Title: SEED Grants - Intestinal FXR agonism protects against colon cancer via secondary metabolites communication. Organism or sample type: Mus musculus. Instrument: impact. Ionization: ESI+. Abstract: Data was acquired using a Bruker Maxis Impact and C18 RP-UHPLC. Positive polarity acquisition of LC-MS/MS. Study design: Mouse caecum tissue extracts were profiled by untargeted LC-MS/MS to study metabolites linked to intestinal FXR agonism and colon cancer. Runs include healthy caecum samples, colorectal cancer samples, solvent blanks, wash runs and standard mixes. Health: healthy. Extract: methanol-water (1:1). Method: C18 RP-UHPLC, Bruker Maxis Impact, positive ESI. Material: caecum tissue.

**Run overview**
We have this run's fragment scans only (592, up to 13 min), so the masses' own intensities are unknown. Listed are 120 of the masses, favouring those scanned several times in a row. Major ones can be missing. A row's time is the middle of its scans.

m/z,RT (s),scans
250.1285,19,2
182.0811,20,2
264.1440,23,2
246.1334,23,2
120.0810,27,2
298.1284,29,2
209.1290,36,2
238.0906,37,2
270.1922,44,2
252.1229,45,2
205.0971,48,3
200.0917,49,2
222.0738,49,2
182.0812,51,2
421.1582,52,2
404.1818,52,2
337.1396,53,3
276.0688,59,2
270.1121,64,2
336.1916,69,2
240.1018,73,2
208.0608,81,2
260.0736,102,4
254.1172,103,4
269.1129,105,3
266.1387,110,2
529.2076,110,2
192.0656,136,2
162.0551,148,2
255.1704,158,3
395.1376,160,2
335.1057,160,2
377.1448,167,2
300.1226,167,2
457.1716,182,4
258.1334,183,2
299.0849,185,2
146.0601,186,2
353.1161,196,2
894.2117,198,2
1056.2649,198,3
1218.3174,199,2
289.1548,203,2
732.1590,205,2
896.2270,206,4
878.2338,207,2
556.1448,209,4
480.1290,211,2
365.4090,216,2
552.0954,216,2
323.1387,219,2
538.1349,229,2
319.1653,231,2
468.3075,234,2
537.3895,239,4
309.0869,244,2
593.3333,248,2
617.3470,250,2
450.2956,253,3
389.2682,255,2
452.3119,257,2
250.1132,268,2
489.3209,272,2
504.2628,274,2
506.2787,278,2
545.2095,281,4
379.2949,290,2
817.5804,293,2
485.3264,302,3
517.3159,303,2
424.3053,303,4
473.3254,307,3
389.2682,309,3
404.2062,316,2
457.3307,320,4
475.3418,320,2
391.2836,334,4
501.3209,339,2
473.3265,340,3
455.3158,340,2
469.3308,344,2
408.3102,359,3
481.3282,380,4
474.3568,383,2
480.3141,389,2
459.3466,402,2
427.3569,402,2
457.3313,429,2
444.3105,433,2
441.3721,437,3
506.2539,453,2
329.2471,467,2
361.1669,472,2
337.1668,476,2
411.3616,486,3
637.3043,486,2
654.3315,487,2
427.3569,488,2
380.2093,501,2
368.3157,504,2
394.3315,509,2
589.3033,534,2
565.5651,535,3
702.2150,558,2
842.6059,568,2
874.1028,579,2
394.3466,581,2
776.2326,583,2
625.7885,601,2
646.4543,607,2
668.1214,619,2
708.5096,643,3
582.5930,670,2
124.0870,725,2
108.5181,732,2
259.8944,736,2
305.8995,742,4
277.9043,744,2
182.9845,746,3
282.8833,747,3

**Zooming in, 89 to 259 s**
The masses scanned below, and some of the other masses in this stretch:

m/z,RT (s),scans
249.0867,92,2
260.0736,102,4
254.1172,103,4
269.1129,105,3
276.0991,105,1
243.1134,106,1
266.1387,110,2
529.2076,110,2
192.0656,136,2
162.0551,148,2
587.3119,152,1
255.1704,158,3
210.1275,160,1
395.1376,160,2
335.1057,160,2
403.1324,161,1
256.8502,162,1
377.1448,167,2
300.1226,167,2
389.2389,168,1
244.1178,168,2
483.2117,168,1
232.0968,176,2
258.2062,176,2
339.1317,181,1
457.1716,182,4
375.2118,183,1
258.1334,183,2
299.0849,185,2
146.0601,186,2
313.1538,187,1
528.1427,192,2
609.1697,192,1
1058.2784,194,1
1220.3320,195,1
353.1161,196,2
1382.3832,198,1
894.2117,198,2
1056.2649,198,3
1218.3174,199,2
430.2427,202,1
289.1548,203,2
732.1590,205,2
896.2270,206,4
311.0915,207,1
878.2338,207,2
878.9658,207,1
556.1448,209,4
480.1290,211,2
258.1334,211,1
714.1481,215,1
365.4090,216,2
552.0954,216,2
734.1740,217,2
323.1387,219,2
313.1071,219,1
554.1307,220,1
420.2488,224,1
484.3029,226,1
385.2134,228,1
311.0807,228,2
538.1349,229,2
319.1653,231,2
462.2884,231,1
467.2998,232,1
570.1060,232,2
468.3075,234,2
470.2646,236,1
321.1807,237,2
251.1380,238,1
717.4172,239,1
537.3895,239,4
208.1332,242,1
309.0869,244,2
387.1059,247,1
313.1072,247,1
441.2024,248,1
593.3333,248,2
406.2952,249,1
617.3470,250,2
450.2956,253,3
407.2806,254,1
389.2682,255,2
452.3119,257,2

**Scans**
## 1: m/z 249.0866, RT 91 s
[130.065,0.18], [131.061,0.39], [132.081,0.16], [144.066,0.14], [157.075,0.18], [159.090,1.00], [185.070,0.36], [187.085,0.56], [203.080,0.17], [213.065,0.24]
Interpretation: Best ion formula, uncertain: C12H13N2O4+. This ion alone may not settle the call.

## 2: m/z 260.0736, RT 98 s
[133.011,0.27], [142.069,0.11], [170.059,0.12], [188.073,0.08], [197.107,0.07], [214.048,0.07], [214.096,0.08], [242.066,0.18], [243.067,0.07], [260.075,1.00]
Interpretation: Best ion formula, uncertain: C14H14NO2S+.

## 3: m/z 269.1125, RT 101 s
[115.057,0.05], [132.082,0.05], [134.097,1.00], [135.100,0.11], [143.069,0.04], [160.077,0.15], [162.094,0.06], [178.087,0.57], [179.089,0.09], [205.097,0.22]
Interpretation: C12H17N2O5+; most likely C12H16N2O5 as [M+H]+. No structure assigned.
Candidates for C12H16N2O5 [M+H]+, with the chance of each: NC(CCCCn1c(C=O)ccc1C(=O)O)C(=O)O (in silico), p=0.19 | not listed, p=0.81
Peaks: 134.097: C9H12N+ | 160.077: C10H10NO+ | 178.087: C10H12NO2+ (C2H5NO3 lost) | 205.097: C11H13N2O2+ (CH2O2 + H2O lost)

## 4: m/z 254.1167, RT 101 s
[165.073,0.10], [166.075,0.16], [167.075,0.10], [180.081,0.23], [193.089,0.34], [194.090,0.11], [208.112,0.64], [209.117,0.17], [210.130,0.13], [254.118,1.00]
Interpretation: C16H16NO2+; most likely C16H15NO2 as [M+H]+. No structure assigned. This scan alone may not settle the call.
Peaks: 180.081: C13H10N+ (C3H6O2 lost) | 193.089: C14H11N+• | 208.112: C15H14N+ (CH2O2 lost) | 254.118: precursor

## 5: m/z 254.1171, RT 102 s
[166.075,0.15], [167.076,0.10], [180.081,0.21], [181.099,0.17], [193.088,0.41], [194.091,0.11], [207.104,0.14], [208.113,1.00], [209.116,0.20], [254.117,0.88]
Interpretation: C16H16NO2+; most likely C16H15NO2 as [M+H]+. No structure assigned.
Peaks: 180.081: C13H10N+ (C3H6O2 lost) | 193.088: C14H11N+• | 207.104: C15H13N+• | 208.113: C15H14N+ (CH2O2 lost) | 254.117: precursor

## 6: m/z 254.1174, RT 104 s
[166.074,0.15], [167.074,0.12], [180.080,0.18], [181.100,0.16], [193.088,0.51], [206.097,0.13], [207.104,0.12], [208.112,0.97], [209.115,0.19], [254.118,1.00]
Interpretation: C16H16NO2+; most likely C16H15NO2 as [M+H]+. No structure assigned.
Peaks: 180.080: C13H10N+ (C3H6O2 lost) | 193.088: C14H11N+• | 206.097: C15H12N+ (CH4O2 lost) | 207.104: C15H13N+• | 208.112: C15H14N+ (CH2O2 lost) | 254.118: precursor

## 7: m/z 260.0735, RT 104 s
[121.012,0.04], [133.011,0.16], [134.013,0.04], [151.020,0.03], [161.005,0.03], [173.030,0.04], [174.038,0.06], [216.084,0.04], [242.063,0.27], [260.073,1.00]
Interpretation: [M+H]+ of C14H13NO2S; best candidate, uncertain: O=C(O)c1nc(CC2CC2)sc1-c1ccccc1.
Candidates for C14H13NO2S [M+H]+, with the chance of each: O=C(O)c1nc(CC2CC2)sc1-c1ccccc1, p=0.56 | O=C(O)c1sc(CC2CC2)nc1-c1ccccc1, p=0.08 | CC1CC1c1nc(-c2ccccc2)c(C(=O)O)s1, p=0.07 | not listed, p=0.29
Peaks: 133.011: C8H5S+ | 151.020: C8H7OS+ | 161.005: C9H5OS+ (C5H9NO lost) | 173.030: C10H7NS+• | 174.038: C10H8NS+ (C4H6O2 lost) | 216.084: C13H14NS+ (CO2 lost) | 242.063: C14H12NOS+ (H2O lost) | 260.073: precursor

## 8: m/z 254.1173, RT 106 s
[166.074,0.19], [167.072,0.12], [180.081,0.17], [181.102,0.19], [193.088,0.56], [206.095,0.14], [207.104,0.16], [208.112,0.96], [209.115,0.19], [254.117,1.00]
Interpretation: C16H16NO2+; most likely C16H15NO2 as [M+H]+. No structure assigned.
Peaks: 167.072: C12H9N+• | 180.081: C13H10N+ (C3H6O2 lost) | 181.102: C14H13+ (C2H3NO2 lost) | 193.088: C14H11N+• | 207.104: C15H13N+• | 208.112: C15H14N+ (CH2O2 lost) | 254.117: precursor

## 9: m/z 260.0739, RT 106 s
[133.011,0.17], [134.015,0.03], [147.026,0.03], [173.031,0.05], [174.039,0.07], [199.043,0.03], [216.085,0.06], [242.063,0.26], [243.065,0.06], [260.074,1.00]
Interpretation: C14H14NO2S+; most likely C14H13NO2S as [M+H]+. No structure assigned. This scan alone may not settle the call.
Peaks: 133.011: C8H5S+ | 147.026: C9H7S+ | 216.085: C13H14NS+ (CO2 lost) | 242.063: C14H12NOS+ (H2O lost) | 260.074: precursor

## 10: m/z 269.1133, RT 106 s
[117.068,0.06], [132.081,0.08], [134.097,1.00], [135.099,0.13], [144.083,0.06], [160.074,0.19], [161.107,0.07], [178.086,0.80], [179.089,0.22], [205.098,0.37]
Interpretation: The ion is C12H17N2O5+. This scan alone may not settle the call.
Peaks: 132.081: C9H10N+ | 134.097: C9H12N+ | 161.107: C10H13N2+ | 178.086: C10H12NO2+ (C2H5NO3 lost)

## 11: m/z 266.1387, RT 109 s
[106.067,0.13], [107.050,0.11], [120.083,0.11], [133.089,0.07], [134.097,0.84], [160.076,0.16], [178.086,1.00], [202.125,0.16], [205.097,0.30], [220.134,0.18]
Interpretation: Best ion formula, uncertain: C14H20NO4+. This scan alone may not settle the call.
Peaks: 134.097: C9H12N+ | 160.076: C10H10NO+ | 178.086: C10H12NO2+ (C4H8O2 lost)

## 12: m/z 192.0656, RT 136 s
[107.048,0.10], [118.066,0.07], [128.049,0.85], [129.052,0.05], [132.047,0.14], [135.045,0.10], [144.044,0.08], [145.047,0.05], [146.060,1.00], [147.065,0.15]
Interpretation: [M+H]+ of C10H9NO3; best candidate, uncertain: (2-oxo-2,3-dihydro-1H-indol-3-yl)acetic acid, O=C(O)CC1C(O)=Nc2ccccc21. This scan alone may not settle the call.
Candidates for C10H9NO3 [M+H]+, with the chance of each: (2-oxo-2,3-dihydro-1H-indol-3-yl)acetic acid, O=C(O)CC1C(O)=Nc2ccccc21, p=0.59 | 3-(2-hydroxyacetyl)-1,3-dihydroindol-2-one, O=C(CO)C1C(=O)Nc2ccccc21, p=0.08 | not listed, p=0.33
Peaks: 118.066: C8H8N+ (C2H2O3 lost) | 128.049: C9H6N+ (CH2O2 + H2O lost) | 135.045: C8H7O2+ (C2H3NO lost) | 144.044: C9H6NO+ (CH4O2 lost) | 146.060: C9H8NO+ (CH2O2 lost)

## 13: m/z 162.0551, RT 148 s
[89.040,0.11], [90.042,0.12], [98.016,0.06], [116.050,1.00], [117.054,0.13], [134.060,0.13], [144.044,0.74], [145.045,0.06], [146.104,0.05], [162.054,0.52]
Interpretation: C9H8NO2+; most likely C9H7NO2 as [M+H]+. No structure assigned. Likely class: Quinolines and derivatives. This scan alone may not settle the call.
Candidates for C9H7NO2 [M+H]+, with the chance of each: 2,8-Quinolinediol, O=c1ccc2cccc(O)c2[nH]1, p=0.12 | quinoline-2,6-diol, Oc1ccc2nc(O)ccc2c1, p=0.04 | Quinoline-4,8-diol, Oc1ccnc2c(O)cccc12, p=0.04 | not listed, p=0.80
Peaks: 116.050: C8H6N+ (CH2O2 lost) | 134.060: C8H8NO+ (CO lost) | 144.044: C9H6NO+ (H2O lost) | 162.054: precursor

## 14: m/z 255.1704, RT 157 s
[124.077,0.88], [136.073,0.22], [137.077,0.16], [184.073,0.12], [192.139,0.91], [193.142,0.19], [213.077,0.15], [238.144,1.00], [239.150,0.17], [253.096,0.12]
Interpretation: The ion is C13H23N2O3+.
Peaks: 124.077: C7H10NO+ | 192.139: C12H18NO+ (CH5NO2 lost) | 238.144: C13H20NO3+ (NH3 lost)

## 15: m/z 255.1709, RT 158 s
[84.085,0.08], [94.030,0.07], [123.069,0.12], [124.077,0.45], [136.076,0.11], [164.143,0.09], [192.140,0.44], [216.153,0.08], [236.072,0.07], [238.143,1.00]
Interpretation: Best ion formula, uncertain: C13H23N2O3+. This scan alone may not settle the call.
Peaks: 123.069: C7H9NO+• | 136.076: C8H10NO+ | 164.143: C11H18N+ (C2H5NO3 lost) | 238.143: C13H20NO3+ (NH3 lost)

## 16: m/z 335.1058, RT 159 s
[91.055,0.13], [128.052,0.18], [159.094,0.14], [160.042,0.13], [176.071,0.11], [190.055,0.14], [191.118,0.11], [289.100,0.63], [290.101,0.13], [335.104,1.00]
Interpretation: Tentatively Penicillin G, CC1(C)SC2C(NC(=O)Cc3ccccc3)C(=O)N2C1C(=O)O or a related isomer (C16H18N2O4S, [M+H]+).
Peaks: 91.055: C7H7+ | 128.052: C6H10NS+ | 160.042: C6H10NO2S+ | 176.071: C10H10NO2+ | 190.055: C10H10N2S+• | 191.118: C11H15N2O+ | 289.100: C15H17N2O2S+ (CH2O2 lost) | 335.104: precursor

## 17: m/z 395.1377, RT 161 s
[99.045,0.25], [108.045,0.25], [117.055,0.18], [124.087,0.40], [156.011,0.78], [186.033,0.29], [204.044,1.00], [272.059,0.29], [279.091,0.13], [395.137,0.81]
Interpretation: C17H23N4O5S+; most likely C17H22N4O5S as [M+H]+. No structure assigned.
Candidates for C17H22N4O5S [M+H]+, with the chance of each: Cc1cc(C)nc(NS(=O)(=O)c2ccc(NC3CC(O)C(CO)O3)cc2)n1 (in silico), p=0.17 | not listed, p=0.83
Peaks: 108.045: C6H6NO+ | 117.055: C5H9O3+ | 124.087: C6H10N3+ | 156.011: C6H6NO2S+ | 186.033: C6H8N3O2S+ | 272.059: C11H14NO5S+ | 279.091: C12H15N4O2S+ | 395.137: precursor

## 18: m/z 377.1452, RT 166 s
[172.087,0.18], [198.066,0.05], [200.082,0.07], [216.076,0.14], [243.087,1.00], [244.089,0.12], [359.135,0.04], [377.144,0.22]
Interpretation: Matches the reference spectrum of Riboflavin. Formula C17H20N4O6, ion [M+H]+, structure Cc1cc2nc3c(=O)[nH]c(=O)nc-3n(CC(O)C(O)C(O)CO)c2cc1C.
Peaks: 172.087: C10H10N3+ | 198.066: C11H8N3O+ | 200.082: C11H10N3O+ | 243.087: C12H11N4O2+ from *n1c2nc(=O)[nH]c(=O)c-2nc2cc(C)c(C)cc21 | 359.135: C17H19N4O5+ (H2O lost) | 377.144: precursor

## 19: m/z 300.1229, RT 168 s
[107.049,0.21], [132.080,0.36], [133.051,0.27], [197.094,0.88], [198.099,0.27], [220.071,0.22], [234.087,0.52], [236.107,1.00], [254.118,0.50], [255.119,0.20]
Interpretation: The ion is C17H18NO4+. This scan alone may not settle the call.

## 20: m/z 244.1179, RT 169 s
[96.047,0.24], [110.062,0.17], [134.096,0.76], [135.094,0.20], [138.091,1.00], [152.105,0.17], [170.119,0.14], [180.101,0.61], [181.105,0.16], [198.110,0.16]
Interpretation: The ion is C11H18NO5+. This scan alone may not settle the call.
Peaks: 134.096: C9H12N+ | 138.091: C8H12NO+ | 180.101: C10H14NO2+ (CH2O2 + H2O lost)

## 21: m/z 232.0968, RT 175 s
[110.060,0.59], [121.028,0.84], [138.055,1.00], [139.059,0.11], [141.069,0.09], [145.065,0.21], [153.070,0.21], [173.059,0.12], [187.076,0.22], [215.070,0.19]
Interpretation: C13H14NO3+; most likely C13H13NO3 as [M+H]+. No structure assigned.
Candidates for C13H13NO3 [M+H]+, with the chance of each: O=C1NCCC=C1CC(=O)c1ccc(O)cc1, p=0.33 | O=C1OC(c2ccc(O)cc2)C2=C1NCCC2, p=0.03 | not listed, p=0.64
Peaks: 110.060: C6H8NO+ | 121.028: C7H5O2+ | 138.055: C7H8NO2+ (C6H6O lost) | 141.069: C11H9+ (C2H5NO3 lost) | 145.065: C10H9O+ (C3H5NO2 lost) | 153.070: C12H9+ (CH5NO3 lost) | 187.076: C12H11O2+ (CH3NO lost) | 215.070: C13H11O3+ (NH3 lost)

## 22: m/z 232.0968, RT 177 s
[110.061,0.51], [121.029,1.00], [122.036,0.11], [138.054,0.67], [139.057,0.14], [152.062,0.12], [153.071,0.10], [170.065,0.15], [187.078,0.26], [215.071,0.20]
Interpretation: Best ion formula, uncertain: C13H14NO3+. This ion alone may not settle the call.
Peaks: 110.061: C6H8NO+ | 121.029: C7H5O2+ | 122.036: C7H6O2+• | 152.062: C12H8+• | 153.071: C12H9+ (CH5NO3 lost)

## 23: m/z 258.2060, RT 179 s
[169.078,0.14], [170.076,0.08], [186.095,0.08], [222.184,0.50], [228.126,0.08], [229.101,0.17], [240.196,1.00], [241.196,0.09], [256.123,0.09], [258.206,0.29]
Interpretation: C14H28NO3+; most likely C14H27NO3 as [M+H]+. No structure assigned.
Peaks: 222.184: C14H24NO+ (2 H2O lost) | 240.196: C14H26NO2+ (H2O lost) | 258.206: precursor

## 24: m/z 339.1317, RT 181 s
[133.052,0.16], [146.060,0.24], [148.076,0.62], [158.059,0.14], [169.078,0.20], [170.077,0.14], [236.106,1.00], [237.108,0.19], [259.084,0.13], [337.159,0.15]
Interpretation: Best ion formula, uncertain: C17H20N2NaO4+. This ion alone may not settle the call.

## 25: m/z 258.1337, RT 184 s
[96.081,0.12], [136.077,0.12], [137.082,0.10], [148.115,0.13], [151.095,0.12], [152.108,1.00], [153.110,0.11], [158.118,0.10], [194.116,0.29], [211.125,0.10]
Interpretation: Best ion formula, uncertain: C12H20NO5+.
Peaks: 96.081: C6H10N+ | 152.108: C9H14NO+ | 158.118: C8H16NO2+

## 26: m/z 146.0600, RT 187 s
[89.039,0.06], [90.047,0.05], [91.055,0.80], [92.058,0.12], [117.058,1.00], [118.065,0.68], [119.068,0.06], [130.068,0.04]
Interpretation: The ion is C9H8NO+.
Peaks: 89.039: C7H5+ (C2H3NO lost) | 91.055: C7H7+ (C2HNO lost) | 117.058: C8H7N+• | 118.065: C8H8N+ (CO lost)

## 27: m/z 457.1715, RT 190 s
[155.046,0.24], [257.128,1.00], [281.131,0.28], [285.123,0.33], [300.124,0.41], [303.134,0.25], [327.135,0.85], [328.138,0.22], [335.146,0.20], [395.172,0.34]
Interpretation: Formula: undetermined. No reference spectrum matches.

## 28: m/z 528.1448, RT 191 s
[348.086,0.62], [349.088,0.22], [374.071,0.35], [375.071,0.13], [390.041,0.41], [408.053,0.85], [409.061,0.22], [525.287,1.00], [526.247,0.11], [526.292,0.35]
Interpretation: Formula: undetermined. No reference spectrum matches.

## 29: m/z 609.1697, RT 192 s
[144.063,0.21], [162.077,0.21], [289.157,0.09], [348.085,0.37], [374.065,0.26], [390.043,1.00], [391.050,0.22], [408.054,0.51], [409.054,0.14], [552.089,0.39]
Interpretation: By mass alone: 162.077 C7H8N5+. Formula: undetermined. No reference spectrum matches.

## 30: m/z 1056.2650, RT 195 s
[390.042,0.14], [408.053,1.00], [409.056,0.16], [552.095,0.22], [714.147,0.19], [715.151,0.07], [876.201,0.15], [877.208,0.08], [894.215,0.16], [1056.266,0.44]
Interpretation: Neutral losses: C6H10O5 to 894.215, C6H12O6 to 876.201. Formula: undetermined. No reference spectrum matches.

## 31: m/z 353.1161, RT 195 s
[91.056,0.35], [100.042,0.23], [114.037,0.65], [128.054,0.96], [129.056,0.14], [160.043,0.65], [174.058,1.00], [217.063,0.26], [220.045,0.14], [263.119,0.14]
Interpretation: C16H21N2O5S+; most likely C16H20N2O5S as [M+H]+. No structure assigned.

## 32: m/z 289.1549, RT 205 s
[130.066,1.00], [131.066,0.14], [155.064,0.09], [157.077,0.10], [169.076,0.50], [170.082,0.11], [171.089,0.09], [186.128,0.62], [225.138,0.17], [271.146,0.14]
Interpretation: C16H21N2O3+; most likely C16H20N2O3 as [M+H]+. No structure assigned.
Peaks: 130.066: C9H8N+ | 169.076: C11H9N2+ | 186.128: C13H16N+ | 225.138: C15H17N2+ (CH2O2 + H2O lost)

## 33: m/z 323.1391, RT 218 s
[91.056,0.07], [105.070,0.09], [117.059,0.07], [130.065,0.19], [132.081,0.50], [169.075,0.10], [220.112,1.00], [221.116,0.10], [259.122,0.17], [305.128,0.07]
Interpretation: C19H19N2O3+; most likely C19H18N2O3 as [M+H]+. No structure assigned. Likely class: Carboxylic acids and derivatives.
Candidates for C19H18N2O3 [M+H]+, with the chance of each: O=C(CNC(Cc1ccccc1)C(=O)O)c1c[nH]c2ccccc12 (in silico), p=0.16 | not listed, p=0.84
Peaks: 105.070: C8H9+ | 130.065: C9H8N+ | 132.081: C9H10N+ | 169.075: C11H9N2+ | 220.112: C16H14N+ | 259.122: C18H15N2+ (CH2O2 + H2O lost) | 305.128: C19H17N2O2+ (H2O lost)

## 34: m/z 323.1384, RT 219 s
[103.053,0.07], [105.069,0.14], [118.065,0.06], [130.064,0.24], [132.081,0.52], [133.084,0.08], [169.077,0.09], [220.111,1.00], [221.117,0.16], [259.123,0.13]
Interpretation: C19H19N2O3+; most likely C19H18N2O3 as [M+H]+. No structure assigned.
Candidates for C19H18N2O3 [M+H]+, with the chance of each: O=C(CNC(Cc1ccccc1)C(=O)O)c1c[nH]c2ccccc12 (in silico), p=0.16 | not listed, p=0.84
Peaks: 103.053: C8H7+ | 105.069: C8H9+ | 118.065: C8H8N+ | 132.081: C9H10N+ | 169.077: C11H9N2+ | 220.111: C16H14N+ | 259.123: C18H15N2+ (CH2O2 + H2O lost)

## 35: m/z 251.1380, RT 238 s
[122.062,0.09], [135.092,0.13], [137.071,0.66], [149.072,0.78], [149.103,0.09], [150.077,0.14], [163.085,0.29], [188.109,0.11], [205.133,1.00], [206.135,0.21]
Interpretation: Neutral losses: CH2O2 to 205.133. By mass alone: 137.071 C7H9N2O+, 135.092 C8H11N2+. Formula: undetermined. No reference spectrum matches.

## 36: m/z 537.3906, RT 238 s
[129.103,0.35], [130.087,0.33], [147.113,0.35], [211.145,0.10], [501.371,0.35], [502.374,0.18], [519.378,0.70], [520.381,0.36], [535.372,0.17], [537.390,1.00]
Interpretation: C30H53N2O6+; most likely C30H52N2O6 as [M+H]+. No structure assigned.
Peaks: 129.103: C6H13N2O+ | 130.087: C6H12NO2+ | 147.113: C6H15N2O2+ | 211.145: C11H19N2O2+ | 519.378: C30H51N2O5+ (H2O lost) | 537.390: precursor

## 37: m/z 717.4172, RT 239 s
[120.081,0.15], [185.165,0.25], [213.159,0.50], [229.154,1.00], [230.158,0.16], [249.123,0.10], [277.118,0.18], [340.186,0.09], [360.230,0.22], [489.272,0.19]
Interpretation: C36H57N6O9+; most likely C36H56N6O9 as [M+H]+. No structure assigned.
Peaks: 120.081: C8H10N+ | 185.165: C10H21N2O+ | 213.159: C11H21N2O2+ | 229.154: C11H21N2O3+ | 249.123: C13H17N2O3+ | 277.118: C14H17N2O4+ | 340.186: C16H26N3O5+ | 489.272: C25H37N4O6+

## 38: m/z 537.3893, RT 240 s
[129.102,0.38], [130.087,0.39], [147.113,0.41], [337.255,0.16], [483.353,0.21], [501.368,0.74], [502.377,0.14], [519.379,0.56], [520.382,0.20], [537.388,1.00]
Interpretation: C30H53N2O6+; most likely C30H52N2O6 as [M+H]+. No structure assigned.
Peaks: 129.102: C6H13N2O+ | 130.087: C6H12NO2+ | 147.113: C6H15N2O2+ | 501.368: C30H49N2O4+ (2 H2O lost) | 502.377: C30H50N2O4+• | 519.379: C30H51N2O5+ (H2O lost) | 537.388: precursor

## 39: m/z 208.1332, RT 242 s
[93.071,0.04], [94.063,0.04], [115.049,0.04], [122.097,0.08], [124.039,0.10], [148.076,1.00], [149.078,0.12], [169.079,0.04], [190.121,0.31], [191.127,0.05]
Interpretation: The ion is C12H18NO2+.
Peaks: 122.097: C8H12N+ (C4H6O2 lost) | 124.039: C6H6NO2+ (C6H12 lost) | 148.076: C9H10NO+ (C3H8O lost)

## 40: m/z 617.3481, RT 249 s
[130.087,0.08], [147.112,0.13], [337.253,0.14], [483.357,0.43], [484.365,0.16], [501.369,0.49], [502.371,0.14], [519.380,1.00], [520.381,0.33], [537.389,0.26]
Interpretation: C30H53N2O9S+; most likely C30H52N2O9S as [M+H]+. No structure assigned.
Candidates for C30H52N2O9S [M+H]+, with the chance of each: CC(CCC(=O)NC(CCCCN)C(=O)O)C1CCC2C3C(O)CC4CC(OS(=O)(=O)O)CCC4(C)C3CC(O)C12C (in silico), p=0.11 | not listed, p=0.89
Peaks: 130.087: C6H12NO2+ | 147.112: C6H15N2O2+ | 483.357: C27H49NO6+• | 484.365: C27H50NO6+ | 519.380: C30H51N2O5+ (H2O4S lost) | 537.389: C30H53N2O6+ (SO3 lost)

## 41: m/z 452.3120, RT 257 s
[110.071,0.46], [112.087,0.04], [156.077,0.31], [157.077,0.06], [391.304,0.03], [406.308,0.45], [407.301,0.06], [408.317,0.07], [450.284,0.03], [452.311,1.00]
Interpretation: C24H42N3O5+; most likely C24H41N3O5 as [M+H]+. No structure assigned. Likely class: Carboxylic acids and derivatives.
Candidates for C24H41N3O5 [M+H]+, with the chance of each: O=C(O)CCCCCCCCCCCCCCCCC(=O)NC(Cc1cnc[nH]1)C(=O)O (in silico), p=0.12 | O=C(CCCCCCCC1OC1CCCCCCCCO)NC(Cc1cnc[nH]1)C(=O)O (in silico), p=0.04 | not listed, p=0.84
Peaks: 110.071: C5H8N3+ | 112.087: C5H10N3+ | 156.077: C6H10N3O2+ | 406.308: C23H40N3O3+ (CH2O2 lost) | 452.311: precursor

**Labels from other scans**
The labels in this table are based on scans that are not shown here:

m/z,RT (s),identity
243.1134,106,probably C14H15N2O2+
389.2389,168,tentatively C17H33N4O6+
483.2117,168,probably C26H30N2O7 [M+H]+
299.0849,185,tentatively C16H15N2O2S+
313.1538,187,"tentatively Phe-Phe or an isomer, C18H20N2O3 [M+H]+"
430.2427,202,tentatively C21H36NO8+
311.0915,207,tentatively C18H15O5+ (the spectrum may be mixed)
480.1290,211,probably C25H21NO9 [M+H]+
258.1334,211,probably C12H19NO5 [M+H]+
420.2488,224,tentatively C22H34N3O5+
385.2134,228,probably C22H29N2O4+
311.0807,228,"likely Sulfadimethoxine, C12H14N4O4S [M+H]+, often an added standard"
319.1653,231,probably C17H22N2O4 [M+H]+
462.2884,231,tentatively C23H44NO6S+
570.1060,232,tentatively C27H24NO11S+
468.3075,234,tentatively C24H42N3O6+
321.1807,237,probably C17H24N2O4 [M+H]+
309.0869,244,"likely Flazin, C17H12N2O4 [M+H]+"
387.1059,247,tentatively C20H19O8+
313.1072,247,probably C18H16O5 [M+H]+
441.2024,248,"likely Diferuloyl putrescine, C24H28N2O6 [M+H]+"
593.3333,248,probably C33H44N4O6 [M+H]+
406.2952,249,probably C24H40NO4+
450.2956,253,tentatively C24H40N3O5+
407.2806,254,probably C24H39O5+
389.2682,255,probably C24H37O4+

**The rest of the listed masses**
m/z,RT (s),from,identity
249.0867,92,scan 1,tentatively C12H13N2O4+
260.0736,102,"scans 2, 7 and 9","tentatively O=C(O)c1nc(CC2CC2)sc1-c1ccccc1, C14H13NO2S [M+H]+"
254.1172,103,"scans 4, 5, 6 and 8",probably C16H15NO2 [M+H]+
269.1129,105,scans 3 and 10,probably C12H16N2O5 [M+H]+
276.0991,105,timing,probably [M+Na]+ of the molecule that gives 254.1172 (C16H15NO2)
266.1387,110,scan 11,tentatively C14H20NO4+
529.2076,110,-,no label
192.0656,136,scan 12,"tentatively (2-oxo-2,3-dihydro-1H-indol-3-yl)acetic acid, C10H9NO3 [M+H]+"
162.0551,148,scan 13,probably C9H7NO2 [M+H]+
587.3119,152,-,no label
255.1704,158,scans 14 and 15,C13H23N2O3+
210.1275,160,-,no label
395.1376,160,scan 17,probably C17H22N4O5S [M+H]+
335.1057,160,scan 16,"tentatively Penicillin G or an isomer, C16H18N2O4S [M+H]+"
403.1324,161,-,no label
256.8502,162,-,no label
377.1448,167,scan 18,"putatively Riboflavin, C17H20N4O6 [M+H]+"
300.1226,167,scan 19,probably C17H18NO4+
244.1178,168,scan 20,probably C11H18NO5+
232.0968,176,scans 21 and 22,probably C13H13NO3 [M+H]+
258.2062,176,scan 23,probably C14H27NO3 [M+H]+
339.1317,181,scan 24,tentatively C17H20N2NaO4+
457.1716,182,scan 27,no label
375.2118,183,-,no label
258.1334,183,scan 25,tentatively C12H20NO5+
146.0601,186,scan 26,C9H8NO+
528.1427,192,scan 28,no label
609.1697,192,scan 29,no label
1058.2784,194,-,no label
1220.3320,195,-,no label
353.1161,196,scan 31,probably C16H20N2O5S [M+H]+
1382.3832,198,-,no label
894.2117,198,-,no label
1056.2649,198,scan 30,no label
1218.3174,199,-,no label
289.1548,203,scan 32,probably C16H20N2O3 [M+H]+
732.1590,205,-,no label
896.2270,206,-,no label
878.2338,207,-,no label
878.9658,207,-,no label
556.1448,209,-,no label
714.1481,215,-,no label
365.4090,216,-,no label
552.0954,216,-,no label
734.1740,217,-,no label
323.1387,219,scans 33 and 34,probably C19H18N2O3 [M+H]+
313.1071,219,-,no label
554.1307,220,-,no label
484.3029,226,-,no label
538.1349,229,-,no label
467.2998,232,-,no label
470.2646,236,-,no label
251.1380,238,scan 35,no label
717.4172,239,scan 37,probably C36H56N6O9 [M+H]+
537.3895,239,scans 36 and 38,probably C30H52N2O6 [M+H]+
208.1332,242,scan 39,C12H18NO2+
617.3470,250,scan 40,probably C30H52N2O9S [M+H]+
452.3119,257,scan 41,probably C24H41N3O5 [M+H]+

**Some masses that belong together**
- At 103 s, 2 masses probably come from one molecule, C16H15NO2: 254.1172 [M+H]+ and 276.0991 [M+Na]+.